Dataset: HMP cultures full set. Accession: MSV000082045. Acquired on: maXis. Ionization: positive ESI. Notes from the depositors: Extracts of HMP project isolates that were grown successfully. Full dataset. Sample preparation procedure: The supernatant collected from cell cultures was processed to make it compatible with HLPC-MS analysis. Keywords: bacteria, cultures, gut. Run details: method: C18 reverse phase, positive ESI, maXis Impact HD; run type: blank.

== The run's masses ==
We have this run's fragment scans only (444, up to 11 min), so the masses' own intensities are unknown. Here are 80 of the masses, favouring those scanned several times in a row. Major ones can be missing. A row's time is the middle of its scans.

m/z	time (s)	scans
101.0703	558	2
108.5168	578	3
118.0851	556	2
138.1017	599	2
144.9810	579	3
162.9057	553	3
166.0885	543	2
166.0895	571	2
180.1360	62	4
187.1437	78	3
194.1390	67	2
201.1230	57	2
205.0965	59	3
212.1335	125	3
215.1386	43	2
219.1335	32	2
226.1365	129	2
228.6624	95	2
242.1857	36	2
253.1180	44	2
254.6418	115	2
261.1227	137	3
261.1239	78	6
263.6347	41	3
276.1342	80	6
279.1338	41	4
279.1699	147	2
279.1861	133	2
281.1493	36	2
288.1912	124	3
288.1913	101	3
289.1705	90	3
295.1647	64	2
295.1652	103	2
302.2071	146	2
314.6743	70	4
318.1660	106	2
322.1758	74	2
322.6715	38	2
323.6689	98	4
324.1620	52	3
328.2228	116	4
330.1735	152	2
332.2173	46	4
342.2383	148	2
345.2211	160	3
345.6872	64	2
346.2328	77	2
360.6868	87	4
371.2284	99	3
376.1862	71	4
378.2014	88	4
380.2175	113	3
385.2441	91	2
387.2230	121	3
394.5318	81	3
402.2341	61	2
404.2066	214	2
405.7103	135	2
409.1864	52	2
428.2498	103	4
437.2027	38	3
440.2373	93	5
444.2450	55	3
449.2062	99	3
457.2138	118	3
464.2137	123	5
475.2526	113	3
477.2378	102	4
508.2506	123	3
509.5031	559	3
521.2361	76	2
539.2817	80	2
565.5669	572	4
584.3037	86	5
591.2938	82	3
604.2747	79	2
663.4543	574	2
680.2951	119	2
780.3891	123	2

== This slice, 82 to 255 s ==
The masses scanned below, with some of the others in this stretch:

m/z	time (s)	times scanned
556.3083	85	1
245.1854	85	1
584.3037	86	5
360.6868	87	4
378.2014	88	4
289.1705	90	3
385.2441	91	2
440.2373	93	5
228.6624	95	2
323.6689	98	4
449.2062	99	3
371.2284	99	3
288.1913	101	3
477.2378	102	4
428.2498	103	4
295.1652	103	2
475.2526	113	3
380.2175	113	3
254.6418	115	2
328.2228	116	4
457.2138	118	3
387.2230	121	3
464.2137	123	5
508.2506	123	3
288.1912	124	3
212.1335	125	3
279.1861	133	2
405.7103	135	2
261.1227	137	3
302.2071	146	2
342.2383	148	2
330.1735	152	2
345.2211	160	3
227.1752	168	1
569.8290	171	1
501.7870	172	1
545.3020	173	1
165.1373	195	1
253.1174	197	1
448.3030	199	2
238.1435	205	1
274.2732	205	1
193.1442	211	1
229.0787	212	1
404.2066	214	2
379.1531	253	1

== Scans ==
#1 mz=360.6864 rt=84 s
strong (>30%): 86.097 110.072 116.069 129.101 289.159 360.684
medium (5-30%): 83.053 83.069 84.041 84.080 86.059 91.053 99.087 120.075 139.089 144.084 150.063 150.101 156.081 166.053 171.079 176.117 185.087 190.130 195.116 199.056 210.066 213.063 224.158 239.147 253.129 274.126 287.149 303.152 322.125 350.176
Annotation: Fragments with one fitting formula: 156.081 C11H10N+, 116.069 C5H10NO2+, 86.059 C4H8NO+, 84.080 C5H10N+. Commonly read as 84.080 (lysine or pipecolate immonium), though other structures fit.

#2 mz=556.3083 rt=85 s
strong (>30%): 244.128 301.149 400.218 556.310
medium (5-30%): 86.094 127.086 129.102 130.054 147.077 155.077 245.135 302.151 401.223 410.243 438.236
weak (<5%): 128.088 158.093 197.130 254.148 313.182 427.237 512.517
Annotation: Ion C24H42N7O8+, likely [M+H]+ of C24H41N7O8; structure open.
Annotated peaks: 556.310 = precursor; 410.243 = C22H30N6O2+•; 301.149 = C12H21N4O5+; 254.148 = C12H20N3O3+; 245.135 = C8H17N6O3+; 197.130 = C15H17+; 147.077 = C8H9N3+•; 127.086 = C6H11N2O+

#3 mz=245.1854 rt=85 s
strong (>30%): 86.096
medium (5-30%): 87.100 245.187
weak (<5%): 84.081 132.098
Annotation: Ion C12H25N2O3+, likely [M+H]+ of C12H24N2O3; structure open. Class: Carboxylic acids and derivatives. This scan alone may not settle the call.
Annotated peaks: 245.187 = precursor; 86.096 = C5H12N+; 84.081 = C5H10N+
Candidates for C12H24N2O3 [M+H]+, with the chance of each: Leucylleucine, CC(C)CC(N)C(=O)NC(CC(C)C)C(=O)O 9%; H-Leu-Ile-OH, CCC(C)C(NC(=O)C(N)CC(C)C)C(=O)O 8%; H-Ile-Leu-OH, CCC(C)C(N)C(=O)NC(CC(C)C)C(=O)O 4%; none of these 79%

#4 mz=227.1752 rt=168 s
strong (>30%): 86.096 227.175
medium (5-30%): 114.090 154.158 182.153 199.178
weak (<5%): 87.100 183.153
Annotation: [M+H]+ of C12H22N2O2; a weak lead is Cyclo(L-leucyl-leucyl), CC(C)CC1NC(=O)C(CC(C)C)NC1=O or something close to it. Class: Carboxylic acids and derivatives.
Annotated peaks: 227.175 = precursor; 199.178 = C11H23N2O+ (CO lost); 182.153 = C11H20NO+ (CH3NO lost); 154.158 = C10H20N+ (C2H3NO2 lost); 114.090 = C6H12NO+; 86.096 = C5H12N+

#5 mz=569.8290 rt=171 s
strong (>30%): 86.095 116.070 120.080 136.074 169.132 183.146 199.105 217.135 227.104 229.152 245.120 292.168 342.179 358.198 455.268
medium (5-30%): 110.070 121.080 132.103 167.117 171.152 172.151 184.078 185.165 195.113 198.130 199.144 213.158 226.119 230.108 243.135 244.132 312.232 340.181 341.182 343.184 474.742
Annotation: Fragments with one fitting formula: 116.070 C5H10NO2+.

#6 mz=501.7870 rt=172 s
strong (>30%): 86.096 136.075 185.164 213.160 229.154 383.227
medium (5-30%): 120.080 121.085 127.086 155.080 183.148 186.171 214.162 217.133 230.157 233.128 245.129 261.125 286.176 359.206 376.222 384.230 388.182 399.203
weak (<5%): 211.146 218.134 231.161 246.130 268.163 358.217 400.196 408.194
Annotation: Fragments with one fitting formula: 86.096 C5H12N+. Commonly read as 86.096 (leucine or isoleucine immonium), though other structures fit.

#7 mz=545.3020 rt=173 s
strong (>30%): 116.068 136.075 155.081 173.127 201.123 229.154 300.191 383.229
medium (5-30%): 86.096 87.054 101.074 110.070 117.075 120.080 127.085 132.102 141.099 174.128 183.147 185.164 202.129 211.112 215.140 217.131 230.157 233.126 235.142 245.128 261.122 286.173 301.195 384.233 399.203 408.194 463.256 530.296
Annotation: Fragments with one fitting formula: 132.102 C6H14NO2+, 87.054 C3H7N2O+, 86.096 C5H12N+. Commonly read as 86.096 (leucine or isoleucine immonium), though other structures fit.

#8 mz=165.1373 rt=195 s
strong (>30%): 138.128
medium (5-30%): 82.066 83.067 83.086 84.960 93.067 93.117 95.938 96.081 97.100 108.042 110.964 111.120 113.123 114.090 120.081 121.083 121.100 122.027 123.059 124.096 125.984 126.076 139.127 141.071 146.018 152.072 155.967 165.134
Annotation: Best ion formula, uncertain: C10H17N2+. This scan alone may not settle the call.

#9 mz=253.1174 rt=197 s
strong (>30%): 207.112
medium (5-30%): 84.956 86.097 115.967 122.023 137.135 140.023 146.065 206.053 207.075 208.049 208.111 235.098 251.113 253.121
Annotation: Ion C12H17N2O4+, likely [M+H]+ of C12H16N2O4; structure open. This scan alone may not settle the call.
Annotated peaks: 207.112 = C11H15N2O2+ (CH2O2 lost); 207.075 = C10H11N2O3+ (C2H6O lost); 122.023 = C6H4NO2+; 86.097 = C5H12N+

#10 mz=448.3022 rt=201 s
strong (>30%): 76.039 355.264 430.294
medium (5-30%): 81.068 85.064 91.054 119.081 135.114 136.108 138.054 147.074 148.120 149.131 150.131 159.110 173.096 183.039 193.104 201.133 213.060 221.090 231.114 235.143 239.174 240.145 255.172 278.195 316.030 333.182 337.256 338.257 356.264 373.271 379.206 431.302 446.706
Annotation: Ion C26H42NO5+, likely [M+H]+ of C26H41NO5; structure open. Class: Steroids and steroid derivatives. This scan alone may not settle the call.
Annotated peaks: 430.294 = C26H40NO4+ (H2O lost); 373.271 = C24H37O3+ (C2H5NO2 lost); 278.195 = C13H28NO5+; 255.172 = C18H23O+; 231.114 = C18H15+; 173.096 = C12H13O+; 149.131 = C11H17+; 138.054 = C7H8NO2+; 91.054 = C7H7+; 85.064 = C5H9O+; 76.039 = C2H6NO2+
Candidates for C26H41NO5 [M+H]+, with the chance of each: 7-oxo-glycolithocholate, CC(CCC(=O)NCC(=O)O)C1CCC2C3C(=O)CC4CC(O)CCC4(C)C3CCC12C 8%; CC(CCC(=O)NCC(=O)O)C1CCC2C3CC(=O)C4CC(O)CCC4(C)C3CCC12C (in silico) 7%; none of these 85%

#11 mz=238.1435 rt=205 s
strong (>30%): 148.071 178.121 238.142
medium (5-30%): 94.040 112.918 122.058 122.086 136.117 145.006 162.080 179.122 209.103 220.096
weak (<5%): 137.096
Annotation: Ion C13H20NO3+, likely [M+H]+ of C13H19NO3; structure open. This scan alone may not settle the call.
Annotated peaks: 238.142 = precursor; 178.121 = C11H16NO+ (C2H4O2 lost); 137.096 = C9H13O+; 122.058 = C7H8NO+

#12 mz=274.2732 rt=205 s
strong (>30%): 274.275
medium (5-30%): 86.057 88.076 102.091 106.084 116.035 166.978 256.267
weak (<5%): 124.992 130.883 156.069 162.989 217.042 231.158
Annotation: [M+H]+ of C16H35NO2; a weak lead is Lauryldiethanolamine, CCCCCCCCCCCCN(CCO)CCO or something close to it.

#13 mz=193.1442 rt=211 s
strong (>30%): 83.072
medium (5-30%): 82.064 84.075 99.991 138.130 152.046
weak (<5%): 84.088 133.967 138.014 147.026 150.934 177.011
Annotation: Best ion formula, uncertain: C10H17N4+. This scan alone may not settle the call.
Annotated peaks: 82.064 = C5H8N+

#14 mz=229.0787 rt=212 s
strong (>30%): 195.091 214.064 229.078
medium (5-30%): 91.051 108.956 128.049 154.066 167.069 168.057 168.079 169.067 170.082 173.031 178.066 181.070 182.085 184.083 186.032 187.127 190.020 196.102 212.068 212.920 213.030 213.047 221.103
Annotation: Best ion formula, uncertain: C13H13N2S+. This scan alone may not settle the call.

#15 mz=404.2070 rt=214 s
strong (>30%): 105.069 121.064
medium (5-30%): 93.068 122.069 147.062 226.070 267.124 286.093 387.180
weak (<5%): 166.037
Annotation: Best ion formula, uncertain: C23H26N5O2+.
Annotated peaks: 387.180 = C23H23N4O2+ (NH3 lost); 267.124 = C15H15N4O+; 226.070 = C11H8N5O+; 121.064 = C8H9O+; 105.069 = C8H9+

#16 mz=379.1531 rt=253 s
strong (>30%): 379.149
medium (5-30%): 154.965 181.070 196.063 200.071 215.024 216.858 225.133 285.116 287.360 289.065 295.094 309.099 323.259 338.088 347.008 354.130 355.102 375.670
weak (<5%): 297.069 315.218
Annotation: Best ion formula, uncertain: C21H24NaO5+. This scan alone may not settle the call.

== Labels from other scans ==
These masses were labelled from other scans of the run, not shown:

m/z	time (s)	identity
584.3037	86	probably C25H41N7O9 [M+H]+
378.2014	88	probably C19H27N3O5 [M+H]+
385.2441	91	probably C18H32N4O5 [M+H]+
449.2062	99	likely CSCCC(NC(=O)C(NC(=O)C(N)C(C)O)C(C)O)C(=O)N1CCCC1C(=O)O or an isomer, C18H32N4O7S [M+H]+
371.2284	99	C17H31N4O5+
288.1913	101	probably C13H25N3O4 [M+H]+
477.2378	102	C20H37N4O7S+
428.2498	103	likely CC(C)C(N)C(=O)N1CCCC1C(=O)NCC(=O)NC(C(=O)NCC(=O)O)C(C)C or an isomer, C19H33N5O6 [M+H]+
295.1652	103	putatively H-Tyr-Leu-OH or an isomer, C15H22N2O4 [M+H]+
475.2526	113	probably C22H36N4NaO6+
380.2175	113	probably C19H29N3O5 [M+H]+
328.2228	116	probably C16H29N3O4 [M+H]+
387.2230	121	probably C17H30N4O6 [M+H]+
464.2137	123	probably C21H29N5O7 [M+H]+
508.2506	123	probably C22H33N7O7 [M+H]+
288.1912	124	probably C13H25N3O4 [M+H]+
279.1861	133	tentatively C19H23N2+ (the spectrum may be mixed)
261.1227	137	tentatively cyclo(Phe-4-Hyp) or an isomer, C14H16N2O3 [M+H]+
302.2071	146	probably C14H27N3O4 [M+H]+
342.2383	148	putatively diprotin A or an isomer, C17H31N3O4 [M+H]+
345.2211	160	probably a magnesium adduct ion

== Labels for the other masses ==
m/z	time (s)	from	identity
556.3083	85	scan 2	probably C24H41N7O8 [M+H]+
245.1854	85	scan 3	probably C12H24N2O3 [M+H]+
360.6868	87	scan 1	unknown
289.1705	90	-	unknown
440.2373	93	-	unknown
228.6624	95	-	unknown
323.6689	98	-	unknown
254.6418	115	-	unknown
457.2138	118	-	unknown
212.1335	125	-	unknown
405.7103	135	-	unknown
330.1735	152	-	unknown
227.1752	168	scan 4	tentatively Cyclo(L-leucyl-leucyl) or an isomer, C12H22N2O2 [M+H]+
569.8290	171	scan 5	unknown
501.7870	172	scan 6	unknown
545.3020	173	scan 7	unknown
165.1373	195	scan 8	tentatively C10H17N2+
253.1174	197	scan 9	probably C12H16N2O4 [M+H]+
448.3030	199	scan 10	probably C26H41NO5 [M+H]+
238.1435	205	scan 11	probably C13H19NO3 [M+H]+
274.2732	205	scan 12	tentatively Lauryldiethanolamine or an isomer, C16H35NO2 [M+H]+, usually a lab contaminant
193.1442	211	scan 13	tentatively C10H17N4+
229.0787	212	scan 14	tentatively C13H13N2S+
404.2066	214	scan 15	tentatively C23H26N5O2+
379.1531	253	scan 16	tentatively C21H24NaO5+